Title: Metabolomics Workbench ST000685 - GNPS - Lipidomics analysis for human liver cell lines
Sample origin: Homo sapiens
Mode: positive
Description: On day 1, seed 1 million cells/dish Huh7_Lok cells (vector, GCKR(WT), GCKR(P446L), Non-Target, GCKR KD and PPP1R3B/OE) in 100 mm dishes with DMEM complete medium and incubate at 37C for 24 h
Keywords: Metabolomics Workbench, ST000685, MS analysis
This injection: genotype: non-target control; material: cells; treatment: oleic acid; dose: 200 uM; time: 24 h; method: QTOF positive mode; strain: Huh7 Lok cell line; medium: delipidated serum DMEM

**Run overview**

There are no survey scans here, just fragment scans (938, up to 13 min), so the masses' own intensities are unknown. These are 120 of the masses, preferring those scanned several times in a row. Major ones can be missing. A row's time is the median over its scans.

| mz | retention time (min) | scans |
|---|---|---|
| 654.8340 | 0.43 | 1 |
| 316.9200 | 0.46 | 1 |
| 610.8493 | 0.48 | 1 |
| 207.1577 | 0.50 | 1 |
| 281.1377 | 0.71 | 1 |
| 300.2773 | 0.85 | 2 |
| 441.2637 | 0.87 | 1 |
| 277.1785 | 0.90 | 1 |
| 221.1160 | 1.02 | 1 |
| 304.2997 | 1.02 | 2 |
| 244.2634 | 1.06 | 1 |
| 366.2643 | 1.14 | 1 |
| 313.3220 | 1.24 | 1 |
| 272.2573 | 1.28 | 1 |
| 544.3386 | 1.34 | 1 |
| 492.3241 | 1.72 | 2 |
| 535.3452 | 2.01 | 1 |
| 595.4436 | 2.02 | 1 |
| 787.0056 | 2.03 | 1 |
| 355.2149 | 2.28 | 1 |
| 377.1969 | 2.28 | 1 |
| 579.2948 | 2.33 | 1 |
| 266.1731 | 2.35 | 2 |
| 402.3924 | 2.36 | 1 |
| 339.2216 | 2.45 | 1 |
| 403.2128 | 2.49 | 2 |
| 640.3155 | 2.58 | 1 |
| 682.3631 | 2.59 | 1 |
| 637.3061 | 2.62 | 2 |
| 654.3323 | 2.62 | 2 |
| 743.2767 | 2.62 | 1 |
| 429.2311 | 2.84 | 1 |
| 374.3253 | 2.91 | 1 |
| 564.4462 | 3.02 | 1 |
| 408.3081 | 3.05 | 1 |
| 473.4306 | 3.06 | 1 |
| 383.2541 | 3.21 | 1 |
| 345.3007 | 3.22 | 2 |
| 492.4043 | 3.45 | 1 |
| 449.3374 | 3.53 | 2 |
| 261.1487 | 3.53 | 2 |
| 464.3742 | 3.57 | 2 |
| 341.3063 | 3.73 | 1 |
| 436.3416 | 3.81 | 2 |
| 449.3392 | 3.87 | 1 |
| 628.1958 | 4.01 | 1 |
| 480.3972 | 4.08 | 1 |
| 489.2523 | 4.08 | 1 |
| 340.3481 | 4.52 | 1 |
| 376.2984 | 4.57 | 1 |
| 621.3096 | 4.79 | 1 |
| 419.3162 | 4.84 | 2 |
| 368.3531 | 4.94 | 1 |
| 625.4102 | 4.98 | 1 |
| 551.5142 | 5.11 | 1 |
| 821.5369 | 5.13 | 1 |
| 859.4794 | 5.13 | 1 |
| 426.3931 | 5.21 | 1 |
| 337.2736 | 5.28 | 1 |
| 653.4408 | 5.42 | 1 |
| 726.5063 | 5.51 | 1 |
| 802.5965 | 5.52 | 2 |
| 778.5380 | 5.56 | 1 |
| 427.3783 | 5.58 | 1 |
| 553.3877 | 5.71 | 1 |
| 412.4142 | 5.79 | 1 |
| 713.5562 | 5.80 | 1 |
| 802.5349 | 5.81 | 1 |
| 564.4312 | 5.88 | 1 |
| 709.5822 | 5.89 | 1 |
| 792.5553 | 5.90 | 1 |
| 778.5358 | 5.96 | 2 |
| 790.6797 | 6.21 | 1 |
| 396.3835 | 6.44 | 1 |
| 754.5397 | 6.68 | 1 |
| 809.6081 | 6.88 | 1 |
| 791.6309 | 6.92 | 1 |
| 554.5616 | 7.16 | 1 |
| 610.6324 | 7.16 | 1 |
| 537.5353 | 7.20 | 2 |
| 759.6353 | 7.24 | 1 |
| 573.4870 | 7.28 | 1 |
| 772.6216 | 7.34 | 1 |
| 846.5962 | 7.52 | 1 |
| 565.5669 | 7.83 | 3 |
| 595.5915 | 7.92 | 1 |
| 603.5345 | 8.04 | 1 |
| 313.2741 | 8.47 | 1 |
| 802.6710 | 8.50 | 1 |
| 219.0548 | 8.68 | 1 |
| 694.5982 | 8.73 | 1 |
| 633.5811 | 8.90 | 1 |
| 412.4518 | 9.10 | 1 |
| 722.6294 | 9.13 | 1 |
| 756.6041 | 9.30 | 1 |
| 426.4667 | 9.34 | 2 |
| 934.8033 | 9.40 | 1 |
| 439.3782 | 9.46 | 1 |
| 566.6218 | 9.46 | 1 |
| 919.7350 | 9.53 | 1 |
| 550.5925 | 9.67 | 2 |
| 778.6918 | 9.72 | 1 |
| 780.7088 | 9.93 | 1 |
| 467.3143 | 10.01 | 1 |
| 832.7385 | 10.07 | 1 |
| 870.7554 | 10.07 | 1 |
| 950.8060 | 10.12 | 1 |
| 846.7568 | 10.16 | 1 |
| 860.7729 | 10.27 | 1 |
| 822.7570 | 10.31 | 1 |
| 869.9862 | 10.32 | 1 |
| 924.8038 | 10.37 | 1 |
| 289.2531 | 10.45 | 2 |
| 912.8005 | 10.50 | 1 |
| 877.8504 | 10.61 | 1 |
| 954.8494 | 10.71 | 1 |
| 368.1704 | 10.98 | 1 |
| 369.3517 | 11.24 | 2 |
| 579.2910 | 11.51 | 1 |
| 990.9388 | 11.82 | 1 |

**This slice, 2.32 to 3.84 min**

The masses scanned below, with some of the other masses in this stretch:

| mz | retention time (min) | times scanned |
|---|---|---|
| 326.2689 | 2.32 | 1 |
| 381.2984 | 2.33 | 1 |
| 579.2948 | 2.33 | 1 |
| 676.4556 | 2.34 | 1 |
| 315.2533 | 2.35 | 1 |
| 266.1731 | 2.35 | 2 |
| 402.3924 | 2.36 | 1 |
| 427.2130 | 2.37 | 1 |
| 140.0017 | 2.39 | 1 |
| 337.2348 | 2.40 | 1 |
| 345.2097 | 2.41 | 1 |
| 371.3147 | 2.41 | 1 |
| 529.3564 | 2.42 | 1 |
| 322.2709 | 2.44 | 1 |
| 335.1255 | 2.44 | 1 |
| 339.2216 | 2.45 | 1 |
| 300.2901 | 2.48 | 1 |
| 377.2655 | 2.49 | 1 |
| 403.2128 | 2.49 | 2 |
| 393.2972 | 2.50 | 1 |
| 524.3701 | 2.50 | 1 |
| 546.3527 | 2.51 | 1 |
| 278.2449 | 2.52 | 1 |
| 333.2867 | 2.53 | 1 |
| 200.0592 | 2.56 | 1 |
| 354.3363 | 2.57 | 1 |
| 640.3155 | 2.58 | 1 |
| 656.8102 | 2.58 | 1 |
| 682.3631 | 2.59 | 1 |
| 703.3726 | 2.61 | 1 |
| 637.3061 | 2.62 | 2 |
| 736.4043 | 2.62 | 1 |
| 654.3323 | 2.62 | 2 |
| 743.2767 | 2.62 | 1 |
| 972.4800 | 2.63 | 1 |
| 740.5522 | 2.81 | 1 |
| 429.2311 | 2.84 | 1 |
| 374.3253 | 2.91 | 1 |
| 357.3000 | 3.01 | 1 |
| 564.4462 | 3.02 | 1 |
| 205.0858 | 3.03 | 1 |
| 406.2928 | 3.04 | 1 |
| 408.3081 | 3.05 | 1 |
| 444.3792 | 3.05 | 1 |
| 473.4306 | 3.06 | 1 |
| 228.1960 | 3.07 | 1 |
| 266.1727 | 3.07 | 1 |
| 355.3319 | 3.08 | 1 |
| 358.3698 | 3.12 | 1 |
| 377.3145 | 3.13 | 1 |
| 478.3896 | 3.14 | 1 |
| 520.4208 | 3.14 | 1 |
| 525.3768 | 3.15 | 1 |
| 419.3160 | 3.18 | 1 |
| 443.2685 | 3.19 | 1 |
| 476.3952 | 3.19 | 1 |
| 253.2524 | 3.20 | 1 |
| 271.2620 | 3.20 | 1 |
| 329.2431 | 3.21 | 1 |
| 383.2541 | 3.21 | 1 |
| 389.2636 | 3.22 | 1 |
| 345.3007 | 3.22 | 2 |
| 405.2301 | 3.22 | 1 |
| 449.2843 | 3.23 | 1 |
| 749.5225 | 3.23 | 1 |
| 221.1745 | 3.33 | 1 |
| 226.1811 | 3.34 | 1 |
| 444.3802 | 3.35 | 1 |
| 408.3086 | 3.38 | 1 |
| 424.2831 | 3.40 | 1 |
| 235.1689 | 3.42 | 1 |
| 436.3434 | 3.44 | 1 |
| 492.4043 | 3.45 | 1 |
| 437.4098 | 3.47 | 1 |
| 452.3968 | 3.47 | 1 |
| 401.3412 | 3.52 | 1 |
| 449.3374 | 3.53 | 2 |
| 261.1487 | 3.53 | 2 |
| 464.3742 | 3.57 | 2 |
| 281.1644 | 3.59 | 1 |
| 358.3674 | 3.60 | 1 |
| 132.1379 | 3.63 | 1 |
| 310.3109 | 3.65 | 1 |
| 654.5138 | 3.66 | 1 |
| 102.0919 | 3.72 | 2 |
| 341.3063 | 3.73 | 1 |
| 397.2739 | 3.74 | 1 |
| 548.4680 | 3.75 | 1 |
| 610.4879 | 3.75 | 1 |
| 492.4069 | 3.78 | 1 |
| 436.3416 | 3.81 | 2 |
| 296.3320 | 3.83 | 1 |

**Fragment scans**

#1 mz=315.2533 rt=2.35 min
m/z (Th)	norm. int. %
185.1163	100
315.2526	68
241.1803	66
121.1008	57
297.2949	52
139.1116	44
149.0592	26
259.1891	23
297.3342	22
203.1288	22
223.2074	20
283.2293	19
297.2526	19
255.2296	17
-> Tentatively Dibutyl sebacate, CCCCOC(=O)CCCCCCCCC(=O)OCCCC (C18H34O4, [M+H]+). Class: Fatty Acyls.
Peak formulas, by exact mass: 315.2526 C18H35O4+ (precursor); 259.1891 C14H27O4+; 255.2296 C16H31O2+; 241.1803 C14H25O3+; 185.1163 C10H17O3+; 139.1116 C9H15O+; 121.1008 C9H13+
Chance of each structure for C18H34O4 [M+H]+: 0.58 Dibutyl sebacate, CCCCOC(=O)CCCCCCCCC(=O)OCCCC; 0.04 10-octoxy-10-oxodecanoic acid, CCCCCCCCOC(=O)CCCCCCCCC(=O)O; 0.38 something else

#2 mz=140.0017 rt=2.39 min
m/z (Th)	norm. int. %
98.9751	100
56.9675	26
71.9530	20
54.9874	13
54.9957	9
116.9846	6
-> Reads as inorganic or metal-containing ion.

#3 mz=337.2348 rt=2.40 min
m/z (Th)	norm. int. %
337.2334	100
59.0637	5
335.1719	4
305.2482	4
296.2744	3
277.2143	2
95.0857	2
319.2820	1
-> Comes out with scan 1, and together they fit one molecule, C18H34O4, as [M+H]+ there and [M+Na]+ here. That would make the ion C18H34NaO4+.

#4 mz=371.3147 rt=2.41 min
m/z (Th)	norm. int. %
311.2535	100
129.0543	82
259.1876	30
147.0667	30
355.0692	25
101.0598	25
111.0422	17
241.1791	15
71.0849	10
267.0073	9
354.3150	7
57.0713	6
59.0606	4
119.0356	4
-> Composition C22H43O4+; not identified further. A better scan would help confirm this.

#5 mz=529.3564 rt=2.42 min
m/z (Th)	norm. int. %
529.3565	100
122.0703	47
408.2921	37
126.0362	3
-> C30H49N4O2S+; most likely C30H49N4O2S as [M]+. No structure assigned. Class: Diazines.
Peak formulas, by exact mass: 529.3565 C30H49N4O2S+ (precursor); 408.2921 C24H42NO2S+; 126.0362 C6H8NS+; 122.0703 C6H8N3+
Chance of each structure for C30H49N4O2S [M]+: 0.14 CCCCCCCCC=CCCCCCCCC(=O)OCCc1sc[n+](Cc2cnc(C)nc2N)c1C (in silico); 0.86 something else

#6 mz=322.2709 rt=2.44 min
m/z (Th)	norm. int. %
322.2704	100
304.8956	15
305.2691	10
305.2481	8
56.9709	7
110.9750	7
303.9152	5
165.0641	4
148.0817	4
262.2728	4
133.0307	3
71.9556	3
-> Composition C18H37NNaO2+; not identified further. This ion alone may not settle the call.

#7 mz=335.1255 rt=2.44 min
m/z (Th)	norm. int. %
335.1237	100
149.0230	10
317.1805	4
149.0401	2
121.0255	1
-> Best ion formula, uncertain: C19H20NaO4+. A better scan would help confirm this.
Peak formulas, by exact mass: 335.1237 C19H20NaO4+ (precursor); 149.0230 C8H5O3+; 121.0255 C5H6NaO2+

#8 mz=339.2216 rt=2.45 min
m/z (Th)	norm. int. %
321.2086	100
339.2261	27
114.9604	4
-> Mass differences fit H2O to 321.2086. Ranked ion formulas (unconfirmed): C17H31N4OS+ 0.09. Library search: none.

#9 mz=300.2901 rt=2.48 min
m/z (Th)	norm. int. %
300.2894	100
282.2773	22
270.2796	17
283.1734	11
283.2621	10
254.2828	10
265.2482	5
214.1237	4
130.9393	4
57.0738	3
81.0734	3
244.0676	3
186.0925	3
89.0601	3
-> C18H38NO2+; most likely C18H37NO2 as [M+H]+. No structure assigned.
Peak formulas, by exact mass: 300.2894 C18H38NO2+ (precursor); 283.2621 C18H35O2+; 282.2773 C18H36NO+; 270.2796 C17H36NO+; 254.2828 C17H36N+

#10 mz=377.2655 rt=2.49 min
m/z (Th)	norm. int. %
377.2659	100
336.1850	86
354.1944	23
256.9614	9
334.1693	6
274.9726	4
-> Best ion formula, uncertain: C21H38NaO4+. This ion alone may not settle the call.

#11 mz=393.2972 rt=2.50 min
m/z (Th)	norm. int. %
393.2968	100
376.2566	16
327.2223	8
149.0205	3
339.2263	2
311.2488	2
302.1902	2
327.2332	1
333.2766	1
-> Composition C22H42NaO4+; not identified further. This ion alone may not settle the call.

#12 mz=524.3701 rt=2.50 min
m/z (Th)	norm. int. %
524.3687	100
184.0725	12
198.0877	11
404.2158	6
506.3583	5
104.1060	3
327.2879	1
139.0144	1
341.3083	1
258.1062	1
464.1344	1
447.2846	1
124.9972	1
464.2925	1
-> LPC 18:0, C26H54NO7P, [M+H]+; lysophosphatidylcholine by its class-specific fragments. The spectrum gives chain length, not branching or attachment site.
Peak formulas, by exact mass: 524.3687 C26H55NO7P+ (precursor); 506.3583 C26H53NO6P+; 447.2846 C23H44O6P+; 341.3083 C24H39N+•; 327.2879 C20H39O3+; 198.0877 C6H17NO4P+; 184.0725 C5H15NO4P+; 139.0144 C3H8O4P+; 104.1060 C5H14NO+

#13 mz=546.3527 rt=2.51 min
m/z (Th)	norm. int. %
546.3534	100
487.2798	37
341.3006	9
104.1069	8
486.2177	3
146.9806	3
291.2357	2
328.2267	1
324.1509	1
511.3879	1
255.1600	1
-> Comes out with scan 12, and together they fit one molecule, C26H54NO7P, as [M+H]+ there and [M+Na]+ here. Likely the lipid LPC 18:0 (C26H54NO7P, [M+Na]+).
Peak formulas, by exact mass: 546.3534 C26H54NNaO7P+ (precursor); 487.2798 C23H45NaO7P+; 146.9806 C2H5NaO4P+; 104.1069 C5H14NO+

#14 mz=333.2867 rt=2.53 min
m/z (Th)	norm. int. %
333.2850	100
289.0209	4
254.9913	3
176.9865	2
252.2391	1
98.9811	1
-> Best ion formula, uncertain: C19H38N2NaO+. This ion alone may not settle the call.

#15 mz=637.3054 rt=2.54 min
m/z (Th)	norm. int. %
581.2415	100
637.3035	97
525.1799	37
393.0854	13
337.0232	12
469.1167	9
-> Best ion formula, uncertain: C33H51O8P2+. This ion alone may not settle the call.
Peak formulas, by exact mass: 637.3035 C33H51O8P2+ (precursor); 581.2415 C29H43O8P2+; 525.1799 C25H35O8P2+; 469.1167 C21H27O8P2+; 393.0854 C15H23O8P2+

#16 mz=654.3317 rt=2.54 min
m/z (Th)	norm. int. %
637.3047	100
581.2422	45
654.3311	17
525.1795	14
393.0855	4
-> Best ion formula, uncertain: C33H54NO8P2+.
Peak formulas, by exact mass: 654.3311 C33H54NO8P2+ (precursor); 637.3047 C33H51O8P2+; 581.2422 C29H43O8P2+; 525.1795 C25H35O8P2+
Chance of each structure for C33H50O8P2 [M+NH4]+: 0.38 CC(C)(C)c1ccc(OP2(=O)OCC3(CO2)COP(=O)(Oc2ccc(C(C)(C)C)cc2C(C)(C)C)OC3)c(C(C)(C)C)c1; 0.62 something else

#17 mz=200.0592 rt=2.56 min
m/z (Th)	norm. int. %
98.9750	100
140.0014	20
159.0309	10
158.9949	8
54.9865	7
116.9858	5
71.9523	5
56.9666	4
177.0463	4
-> Probably not a sample metabolite as such: calcium adduct ion, CaC7H14NO3+.

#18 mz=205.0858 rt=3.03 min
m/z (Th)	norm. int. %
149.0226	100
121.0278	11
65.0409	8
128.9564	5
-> Likely Monobutyl phthalate, CCCCOC(=O)c1ccccc1C(=O)O or a close isomer (C12H14O4, [M+H-H2O]+).
Peak formulas, by exact mass: 149.0226 C8H5O3+; 121.0278 C7H5O2+
Chance of each structure for C12H14O4 [M+H-H2O]+: 0.39 Monobutyl phthalate, CCCCOC(=O)c1ccccc1C(=O)O; 0.61 something else

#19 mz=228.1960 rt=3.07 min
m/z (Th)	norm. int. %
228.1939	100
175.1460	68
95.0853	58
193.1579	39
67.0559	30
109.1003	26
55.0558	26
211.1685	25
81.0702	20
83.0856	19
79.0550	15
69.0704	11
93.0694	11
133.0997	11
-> Composition C13H26NO2+; not identified further. Class: Fatty Acyls.
Peak formulas, by exact mass: 228.1939 C13H26NO2+ (precursor); 211.1685 C13H23O2+; 193.1579 C13H21O+; 133.0997 C10H13+; 109.1003 C8H13+; 95.0853 C7H11+; 93.0694 C7H9+; 83.0856 C6H11+; 81.0702 C6H9+; 79.0550 C6H7+; 69.0704 C5H9+

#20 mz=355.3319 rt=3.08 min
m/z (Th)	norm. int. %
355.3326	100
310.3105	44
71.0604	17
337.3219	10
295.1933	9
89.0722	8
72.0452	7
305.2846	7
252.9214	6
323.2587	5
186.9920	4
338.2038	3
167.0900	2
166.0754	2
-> Best ion formula, uncertain: C21H43N2O2+.
Peak formulas, by exact mass: 355.3326 C21H43N2O2+ (precursor); 337.3219 C21H41N2O+; 310.3105 C20H40NO+; 72.0452 C3H6NO+; 71.0604 C3H7N2+
Chance of each structure for C21H42N2O2 [M+H]+: 0.10 3-hydroxy-2-[[(Z)-octadec-9-enyl]amino]propanamide, CCCCCCCCC=CCCCCCCCCNC(CO)C(N)=O; 0.90 something else

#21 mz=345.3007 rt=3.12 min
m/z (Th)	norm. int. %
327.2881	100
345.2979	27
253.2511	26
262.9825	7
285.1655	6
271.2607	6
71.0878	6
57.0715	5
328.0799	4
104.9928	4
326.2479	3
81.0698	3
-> A weak lead: MG 17:0, C20H40O4, [M+H]+.
Peak formulas, by exact mass: 345.2979 C20H41O4+ (precursor); 327.2881 C20H39O3+; 271.2607 C17H35O2+; 253.2511 C17H33O+

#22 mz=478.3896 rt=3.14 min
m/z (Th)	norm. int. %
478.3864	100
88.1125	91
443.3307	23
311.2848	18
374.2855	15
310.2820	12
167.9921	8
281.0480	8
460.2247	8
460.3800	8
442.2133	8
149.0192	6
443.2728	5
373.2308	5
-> Best ion formula, uncertain: C29H52NO4+.
Peak formulas, by exact mass: 478.3864 C29H52NO4+ (precursor); 460.3800 C29H50NO3+; 88.1125 C5H14N+

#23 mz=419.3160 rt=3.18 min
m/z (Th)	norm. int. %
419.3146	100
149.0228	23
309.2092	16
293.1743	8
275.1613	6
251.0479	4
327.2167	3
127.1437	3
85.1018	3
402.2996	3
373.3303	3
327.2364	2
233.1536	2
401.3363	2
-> Composition C26H43O4+; not identified further. Class: Benzene and substituted derivatives.
Peak formulas, by exact mass: 419.3146 C26H43O4+ (precursor); 293.1743 C17H25O4+; 275.1613 C17H23O3+; 233.1536 C15H21O2+; 149.0228 C8H5O3+; 85.1018 C6H13+

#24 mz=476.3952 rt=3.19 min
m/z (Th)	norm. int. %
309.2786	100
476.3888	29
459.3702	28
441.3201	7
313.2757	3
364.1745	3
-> Composition C26H54NO6+; not identified further. A better scan would help confirm this. Much of the strong signal is not assigned to this ion.

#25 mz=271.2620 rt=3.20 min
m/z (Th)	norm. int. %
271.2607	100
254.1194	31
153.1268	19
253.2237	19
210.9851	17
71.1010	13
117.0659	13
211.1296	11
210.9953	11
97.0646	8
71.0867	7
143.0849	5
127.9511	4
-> Composition C17H35O2+; not identified further. A better scan would help confirm this.

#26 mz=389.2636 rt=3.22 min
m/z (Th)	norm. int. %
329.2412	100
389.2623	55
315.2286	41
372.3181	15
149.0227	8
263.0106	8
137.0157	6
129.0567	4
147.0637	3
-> Appears at about the same time as scan 21, and the two masses fit one molecule, C20H40O4, as [M+H]+ there and [M+2Na-H]+ here. Without that clue: Mass differences fit C2H4O2 to 329.2412. Ranked ion formulas (unconfirmed): C19H37N2O6+ 0.10. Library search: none.

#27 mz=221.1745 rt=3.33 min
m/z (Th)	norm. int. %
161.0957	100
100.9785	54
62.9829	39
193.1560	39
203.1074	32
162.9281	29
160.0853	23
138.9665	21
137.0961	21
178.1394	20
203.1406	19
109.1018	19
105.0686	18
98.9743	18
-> No formula scored well. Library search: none.

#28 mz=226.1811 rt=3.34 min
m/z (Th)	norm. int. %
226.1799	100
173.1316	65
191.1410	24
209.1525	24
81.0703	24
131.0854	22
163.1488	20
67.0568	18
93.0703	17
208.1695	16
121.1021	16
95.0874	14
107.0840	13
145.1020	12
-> Composition C13H24NO2+; not identified further.
Peak formulas, by exact mass: 226.1799 C13H24NO2+ (precursor); 209.1525 C13H21O2+; 208.1695 C13H22NO+; 191.1410 C13H19O+; 173.1316 C13H17+; 131.0854 C10H11+; 107.0840 C8H11+; 93.0703 C7H9+; 81.0703 C6H9+

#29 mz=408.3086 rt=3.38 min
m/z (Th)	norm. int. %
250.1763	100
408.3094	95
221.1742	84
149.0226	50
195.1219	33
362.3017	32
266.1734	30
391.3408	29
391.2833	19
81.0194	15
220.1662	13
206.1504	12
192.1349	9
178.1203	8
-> Mass differences fit CH2O2 to 362.3017. Ranked ion formulas (unconfirmed): C22H43NNaO4+ 0.12. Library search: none.

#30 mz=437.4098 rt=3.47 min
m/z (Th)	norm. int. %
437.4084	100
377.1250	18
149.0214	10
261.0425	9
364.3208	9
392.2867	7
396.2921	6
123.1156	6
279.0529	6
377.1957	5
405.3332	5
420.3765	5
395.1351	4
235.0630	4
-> No formula scored well. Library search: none.

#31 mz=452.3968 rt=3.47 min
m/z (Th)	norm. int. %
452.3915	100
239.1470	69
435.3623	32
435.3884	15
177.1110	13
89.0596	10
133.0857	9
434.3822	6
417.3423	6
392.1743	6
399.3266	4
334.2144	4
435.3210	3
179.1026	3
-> [M+NH4]+ of C24H50O6; a weak lead is CCCCCCCCCCCCCCOCCOCCOCCOCCOCCO or something close to it. Class: Organooxygen compounds.
Peak formulas, by exact mass: 452.3915 C24H54NO6+ (precursor); 434.3822 C24H52NO5+; 239.1470 C10H23O6+
Chance of each structure for C24H50O6 [M+NH4]+: 0.43 CCCCCCCCCCCCCCOCCOCCOCCOCCOCCO; 0.05 CCCCCCCCCCCCC(C)OCCOCCOCCOCCOCCO (in silico); 0.52 something else

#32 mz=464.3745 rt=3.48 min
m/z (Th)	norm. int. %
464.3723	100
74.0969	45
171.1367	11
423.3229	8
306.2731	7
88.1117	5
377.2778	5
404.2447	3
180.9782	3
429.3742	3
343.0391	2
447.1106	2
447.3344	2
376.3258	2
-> Best ion formula, uncertain: C28H50NO4+. Class: Steroids and steroid derivatives. A better scan would help confirm this.
Peak formulas, by exact mass: 464.3723 C28H50NO4+ (precursor); 171.1367 C10H19O2+; 88.1117 C5H14N+; 74.0969 C4H12N+

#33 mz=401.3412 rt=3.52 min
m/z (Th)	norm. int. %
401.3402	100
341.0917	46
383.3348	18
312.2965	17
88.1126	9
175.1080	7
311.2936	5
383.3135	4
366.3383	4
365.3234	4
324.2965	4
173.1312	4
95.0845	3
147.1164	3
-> C27H45O2+; most likely C27H44O2 as [M+H]+. No structure assigned.

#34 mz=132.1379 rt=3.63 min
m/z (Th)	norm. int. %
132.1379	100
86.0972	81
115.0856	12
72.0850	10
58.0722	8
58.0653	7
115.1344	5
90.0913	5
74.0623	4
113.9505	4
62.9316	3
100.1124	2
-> C7H18NO+; most likely C7H17NO as [M+H]+. No structure assigned. Class: Organonitrogen compounds.
Peak formulas, by exact mass: 132.1379 C7H18NO+ (precursor); 90.0913 C4H12NO+; 86.0972 C5H12N+; 58.0653 C3H8N+

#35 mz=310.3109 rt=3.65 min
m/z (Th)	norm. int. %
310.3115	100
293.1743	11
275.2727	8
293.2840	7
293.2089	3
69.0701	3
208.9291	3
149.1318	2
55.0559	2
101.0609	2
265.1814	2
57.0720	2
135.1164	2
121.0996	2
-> Composition C20H40NO+; not identified further.

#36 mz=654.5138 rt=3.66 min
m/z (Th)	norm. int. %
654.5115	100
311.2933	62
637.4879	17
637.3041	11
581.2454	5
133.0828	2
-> [M+NH4]+ of C34H68O10; a weak lead is CCCCCCCCCCCCCCCCCC(=O)OCCOCCOCCOCCOCCOCCOCCOCCO or something close to it. Class: Fatty Acyls.
Peak formulas, by exact mass: 654.5115 C34H72NO10+ (precursor); 637.4879 C34H69O10+; 311.2933 C20H39O2+

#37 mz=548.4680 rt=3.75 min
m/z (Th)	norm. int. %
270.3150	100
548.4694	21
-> Ranked ion formulas (unconfirmed): C34H62NO4+ 0.58. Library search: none.

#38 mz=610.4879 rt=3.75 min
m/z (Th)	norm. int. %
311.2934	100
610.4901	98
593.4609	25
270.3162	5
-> C32H68NO9+; most likely C32H64O9 as [M+NH4]+. No structure assigned. Class: Fatty Acyls.
Peak formulas, by exact mass: 610.4901 C32H68NO9+ (precursor); 593.4609 C32H65O9+; 311.2934 C20H39O2+; 270.3162 C18H40N+
Chance of each structure for C32H64O9 [M+NH4]+: 0.45 CCCCCCCCCCCCCCCCCC(=O)OCCOCCOCCOCCOCCOCCOCCO; 0.55 something else

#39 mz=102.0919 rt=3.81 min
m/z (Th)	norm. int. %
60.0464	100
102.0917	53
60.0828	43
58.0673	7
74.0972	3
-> Best ion formula, uncertain: C5H12NO+.

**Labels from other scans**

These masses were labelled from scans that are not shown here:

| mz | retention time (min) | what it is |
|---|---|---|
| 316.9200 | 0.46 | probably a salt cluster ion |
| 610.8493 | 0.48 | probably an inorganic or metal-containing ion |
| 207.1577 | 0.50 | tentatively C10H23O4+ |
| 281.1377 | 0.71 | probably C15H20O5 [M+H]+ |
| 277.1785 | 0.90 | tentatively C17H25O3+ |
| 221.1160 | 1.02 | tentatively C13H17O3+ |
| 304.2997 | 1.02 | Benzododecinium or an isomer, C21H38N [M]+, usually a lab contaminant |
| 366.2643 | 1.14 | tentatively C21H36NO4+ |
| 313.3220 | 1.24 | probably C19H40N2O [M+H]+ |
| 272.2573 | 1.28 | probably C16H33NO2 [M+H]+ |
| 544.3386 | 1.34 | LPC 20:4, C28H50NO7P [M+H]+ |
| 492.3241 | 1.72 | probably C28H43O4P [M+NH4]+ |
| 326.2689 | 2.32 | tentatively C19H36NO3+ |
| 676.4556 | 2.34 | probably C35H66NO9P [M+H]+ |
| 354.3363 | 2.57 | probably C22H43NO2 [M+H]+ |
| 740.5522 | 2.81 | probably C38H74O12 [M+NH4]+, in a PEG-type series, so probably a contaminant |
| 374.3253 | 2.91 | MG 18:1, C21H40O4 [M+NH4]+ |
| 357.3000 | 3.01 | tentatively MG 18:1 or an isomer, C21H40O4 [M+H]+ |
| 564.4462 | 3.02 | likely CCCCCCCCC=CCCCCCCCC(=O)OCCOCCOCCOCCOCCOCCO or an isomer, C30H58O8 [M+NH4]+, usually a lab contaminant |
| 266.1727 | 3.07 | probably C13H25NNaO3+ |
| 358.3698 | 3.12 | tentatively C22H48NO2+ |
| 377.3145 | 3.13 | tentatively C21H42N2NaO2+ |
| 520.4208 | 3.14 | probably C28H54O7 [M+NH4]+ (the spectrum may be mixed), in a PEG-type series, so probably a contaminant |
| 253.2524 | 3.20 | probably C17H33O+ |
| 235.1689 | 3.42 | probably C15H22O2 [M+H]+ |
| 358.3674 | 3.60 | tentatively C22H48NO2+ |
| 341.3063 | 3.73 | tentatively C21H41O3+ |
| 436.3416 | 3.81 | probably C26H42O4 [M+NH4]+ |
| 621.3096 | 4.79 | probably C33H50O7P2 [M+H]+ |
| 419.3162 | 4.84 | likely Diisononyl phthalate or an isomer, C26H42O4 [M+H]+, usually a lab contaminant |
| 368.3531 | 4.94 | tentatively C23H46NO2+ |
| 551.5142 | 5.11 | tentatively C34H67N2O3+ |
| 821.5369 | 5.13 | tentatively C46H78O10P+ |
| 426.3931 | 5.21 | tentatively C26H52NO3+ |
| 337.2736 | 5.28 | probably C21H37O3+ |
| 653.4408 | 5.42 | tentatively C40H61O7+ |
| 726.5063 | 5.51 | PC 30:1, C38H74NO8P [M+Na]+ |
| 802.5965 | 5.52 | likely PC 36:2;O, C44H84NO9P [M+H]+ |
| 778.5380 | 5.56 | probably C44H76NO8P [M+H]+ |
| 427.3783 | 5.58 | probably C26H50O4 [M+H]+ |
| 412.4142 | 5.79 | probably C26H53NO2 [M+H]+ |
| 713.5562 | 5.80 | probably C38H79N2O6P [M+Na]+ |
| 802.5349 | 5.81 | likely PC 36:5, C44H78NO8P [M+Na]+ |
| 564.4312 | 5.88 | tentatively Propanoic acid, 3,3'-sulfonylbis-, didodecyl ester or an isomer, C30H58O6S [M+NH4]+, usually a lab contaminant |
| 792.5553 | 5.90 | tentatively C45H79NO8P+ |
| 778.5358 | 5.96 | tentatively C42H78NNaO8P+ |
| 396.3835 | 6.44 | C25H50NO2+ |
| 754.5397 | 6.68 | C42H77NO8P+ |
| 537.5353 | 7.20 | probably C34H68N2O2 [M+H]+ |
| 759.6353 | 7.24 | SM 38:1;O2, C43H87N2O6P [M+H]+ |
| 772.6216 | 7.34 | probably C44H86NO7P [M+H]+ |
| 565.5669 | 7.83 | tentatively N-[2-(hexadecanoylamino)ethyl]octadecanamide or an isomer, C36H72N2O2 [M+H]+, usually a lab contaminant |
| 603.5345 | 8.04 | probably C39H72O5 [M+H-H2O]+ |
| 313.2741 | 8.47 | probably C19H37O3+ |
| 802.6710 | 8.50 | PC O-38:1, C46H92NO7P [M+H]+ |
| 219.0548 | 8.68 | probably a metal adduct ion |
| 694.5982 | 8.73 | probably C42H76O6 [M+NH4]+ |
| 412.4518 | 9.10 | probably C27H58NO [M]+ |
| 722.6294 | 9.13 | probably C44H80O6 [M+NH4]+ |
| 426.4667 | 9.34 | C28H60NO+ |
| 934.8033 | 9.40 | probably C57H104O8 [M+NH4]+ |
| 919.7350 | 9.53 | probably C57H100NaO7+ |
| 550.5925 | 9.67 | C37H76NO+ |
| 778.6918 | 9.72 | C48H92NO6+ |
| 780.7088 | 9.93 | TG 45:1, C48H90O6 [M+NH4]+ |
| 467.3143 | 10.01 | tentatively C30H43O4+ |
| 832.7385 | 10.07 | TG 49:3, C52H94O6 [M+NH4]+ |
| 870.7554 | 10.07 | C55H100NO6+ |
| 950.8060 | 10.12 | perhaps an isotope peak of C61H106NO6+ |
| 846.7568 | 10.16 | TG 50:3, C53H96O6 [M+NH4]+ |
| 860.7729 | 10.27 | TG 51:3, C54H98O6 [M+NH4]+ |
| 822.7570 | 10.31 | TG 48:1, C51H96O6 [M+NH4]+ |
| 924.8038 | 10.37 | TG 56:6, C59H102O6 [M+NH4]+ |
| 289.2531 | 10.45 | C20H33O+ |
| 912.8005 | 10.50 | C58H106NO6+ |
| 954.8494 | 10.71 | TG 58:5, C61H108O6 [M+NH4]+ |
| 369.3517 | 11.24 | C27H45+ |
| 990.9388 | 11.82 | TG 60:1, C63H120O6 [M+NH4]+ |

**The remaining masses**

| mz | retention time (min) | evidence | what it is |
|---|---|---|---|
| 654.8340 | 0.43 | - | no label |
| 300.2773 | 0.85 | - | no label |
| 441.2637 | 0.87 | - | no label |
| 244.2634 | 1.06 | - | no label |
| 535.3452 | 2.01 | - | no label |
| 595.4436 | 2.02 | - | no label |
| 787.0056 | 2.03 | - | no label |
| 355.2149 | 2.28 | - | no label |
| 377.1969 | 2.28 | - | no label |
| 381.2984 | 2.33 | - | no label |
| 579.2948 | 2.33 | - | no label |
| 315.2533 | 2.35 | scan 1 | tentatively Dibutyl sebacate, C18H34O4 [M+H]+, usually a lab contaminant |
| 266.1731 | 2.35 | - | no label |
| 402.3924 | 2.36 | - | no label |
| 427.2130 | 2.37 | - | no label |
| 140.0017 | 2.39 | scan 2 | probably an inorganic or metal-containing ion |
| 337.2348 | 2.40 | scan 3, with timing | probably [M+Na]+ of the molecule that gives 315.2533 (tentatively Dibutyl sebacate), usually a lab contaminant |
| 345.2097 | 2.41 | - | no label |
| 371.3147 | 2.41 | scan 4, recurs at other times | probably C22H43O4+ (perhaps background, or a peak's tail) |
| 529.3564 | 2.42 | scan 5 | probably C30H49N4O2S [M]+ |
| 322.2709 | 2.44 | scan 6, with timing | probably [M+Na]+ of the molecule that gives 300.2901 (C18H37NO2) |
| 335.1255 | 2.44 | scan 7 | tentatively C19H20NaO4+ |
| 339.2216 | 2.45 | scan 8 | no label |
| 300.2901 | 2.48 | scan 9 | probably C18H37NO2 [M+H]+ |
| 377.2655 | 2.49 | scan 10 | tentatively C21H38NaO4+ |
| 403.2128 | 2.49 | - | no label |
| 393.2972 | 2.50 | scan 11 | probably C22H42NaO4+ |
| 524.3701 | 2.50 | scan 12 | LPC 18:0, C26H54NO7P [M+H]+ |
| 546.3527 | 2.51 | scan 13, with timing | probably [M+Na]+ of the molecule that gives 524.3701 (LPC 18:0) |
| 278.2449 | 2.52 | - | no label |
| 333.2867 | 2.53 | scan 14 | tentatively C19H38N2NaO+ |
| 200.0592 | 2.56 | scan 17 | probably a calcium adduct ion |
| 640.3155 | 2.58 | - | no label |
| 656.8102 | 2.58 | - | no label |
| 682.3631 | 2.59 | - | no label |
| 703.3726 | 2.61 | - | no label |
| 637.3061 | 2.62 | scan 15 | tentatively C33H51O8P2+ |
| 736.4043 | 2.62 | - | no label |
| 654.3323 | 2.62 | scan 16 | tentatively C33H54NO8P2+ |
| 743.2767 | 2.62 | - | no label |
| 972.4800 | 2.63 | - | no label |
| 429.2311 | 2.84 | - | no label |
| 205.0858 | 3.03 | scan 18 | likely Monobutyl phthalate or an isomer, C12H14O4 [M+H-H2O]+, usually a lab contaminant |
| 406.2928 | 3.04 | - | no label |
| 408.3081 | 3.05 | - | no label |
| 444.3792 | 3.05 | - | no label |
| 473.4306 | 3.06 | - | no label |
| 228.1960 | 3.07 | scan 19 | C13H26NO2+ |
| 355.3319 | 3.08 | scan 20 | tentatively C21H43N2O2+ |
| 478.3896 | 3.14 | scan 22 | tentatively C29H52NO4+ |
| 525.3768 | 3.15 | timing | probably [M+Na]+ of the molecule that gives 520.4208 (C28H54O7), in a PEG-type series, so probably a contaminant |
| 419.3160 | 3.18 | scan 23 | C26H43O4+ |
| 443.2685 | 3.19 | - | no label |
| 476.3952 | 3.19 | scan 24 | probably C26H54NO6+ (the spectrum may be mixed), in a PEG-type series, so probably a contaminant |
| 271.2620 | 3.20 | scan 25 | probably C17H35O2+ |
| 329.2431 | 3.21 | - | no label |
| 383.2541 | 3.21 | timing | probably [M+K]+ of the molecule that gives 345.3007 (tentatively MG 17:0) |
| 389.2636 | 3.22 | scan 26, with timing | probably [M+2Na-H]+ of the molecule that gives 345.3007 (tentatively MG 17:0) |
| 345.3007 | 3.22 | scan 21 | tentatively MG 17:0, C20H40O4 [M+H]+ |
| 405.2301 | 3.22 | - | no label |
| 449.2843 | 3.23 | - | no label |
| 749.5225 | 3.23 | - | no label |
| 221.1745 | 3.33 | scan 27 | no label |
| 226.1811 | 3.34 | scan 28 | C13H24NO2+ |
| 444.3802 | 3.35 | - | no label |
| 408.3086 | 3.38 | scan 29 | no label |
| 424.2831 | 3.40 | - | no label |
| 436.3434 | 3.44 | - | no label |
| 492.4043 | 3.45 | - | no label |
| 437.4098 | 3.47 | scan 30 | no label |
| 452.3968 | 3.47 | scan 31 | tentatively CCCCCCCCCCCCCCOCCOCCOCCOCCOCCO or an isomer, C24H50O6 [M+NH4]+, usually a lab contaminant |
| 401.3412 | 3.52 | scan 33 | probably C27H44O2 [M+H]+ |
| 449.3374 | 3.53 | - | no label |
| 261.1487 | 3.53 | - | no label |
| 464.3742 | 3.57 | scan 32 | tentatively C28H50NO4+ |
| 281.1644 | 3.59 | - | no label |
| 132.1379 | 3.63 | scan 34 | probably C7H17NO [M+H]+ |
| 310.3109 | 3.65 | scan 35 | probably C20H40NO+ |
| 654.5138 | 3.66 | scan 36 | tentatively CCCCCCCCCCCCCCCCCC(=O)OCCOCCOCCOCCOCCOCCOCCOCCO or an isomer, C34H68O10 [M+NH4]+, usually a lab contaminant |
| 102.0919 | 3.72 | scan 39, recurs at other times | tentatively C5H12NO+ (perhaps background, or a peak's tail) |
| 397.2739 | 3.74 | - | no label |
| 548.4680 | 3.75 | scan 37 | no label |
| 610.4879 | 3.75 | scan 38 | probably C32H64O9 [M+NH4]+ |
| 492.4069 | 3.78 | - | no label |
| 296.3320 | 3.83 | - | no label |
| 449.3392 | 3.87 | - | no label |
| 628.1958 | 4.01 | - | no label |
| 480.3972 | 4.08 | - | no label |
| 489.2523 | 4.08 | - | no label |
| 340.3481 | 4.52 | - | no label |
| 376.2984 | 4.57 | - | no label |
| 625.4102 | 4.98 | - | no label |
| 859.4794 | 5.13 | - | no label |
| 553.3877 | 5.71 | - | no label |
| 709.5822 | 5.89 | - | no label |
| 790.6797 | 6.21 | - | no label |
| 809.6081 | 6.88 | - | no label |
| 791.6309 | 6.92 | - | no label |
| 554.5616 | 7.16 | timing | probably [M+NH4]+ of the molecule that gives 537.5353 (C34H68N2O2) |
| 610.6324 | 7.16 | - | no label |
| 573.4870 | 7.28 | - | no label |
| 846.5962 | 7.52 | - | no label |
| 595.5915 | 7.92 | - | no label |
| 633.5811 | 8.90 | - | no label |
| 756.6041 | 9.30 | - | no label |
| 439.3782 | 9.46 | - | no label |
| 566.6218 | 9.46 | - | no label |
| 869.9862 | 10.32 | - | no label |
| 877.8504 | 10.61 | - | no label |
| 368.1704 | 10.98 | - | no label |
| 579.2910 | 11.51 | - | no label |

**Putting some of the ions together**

- At 2.35 min, 2 masses probably come from one molecule, tentatively Dibutyl sebacate (C18H34O4), usually a lab contaminant: 315.2533 [M+H]+ and 337.2348 [M+Na]+.
- At 2.48 min, 2 masses probably come from one molecule, C18H37NO2: 300.2901 [M+H]+ and 322.2709 [M+Na]+.
- At 2.50 min, 2 masses probably come from one molecule, LPC 18:0 (C26H54NO7P): 524.3701 [M+H]+ and 546.3527 [M+Na]+.
- At 3.14 min, 2 masses probably come from one molecule, C28H54O7, in a PEG-type series, so probably a contaminant: 520.4208 [M+NH4]+ and 525.3768 [M+Na]+.
- At 3.22 min, 3 masses probably come from one molecule, tentatively MG 17:0 (C20H40O4): 345.3007 [M+H]+, 383.2541 [M+K]+ and 389.2636 [M+2Na-H]+.
- At 7.20 min, 2 masses probably come from one molecule, C34H68N2O2: 537.5353 [M+H]+ and 554.5616 [M+NH4]+.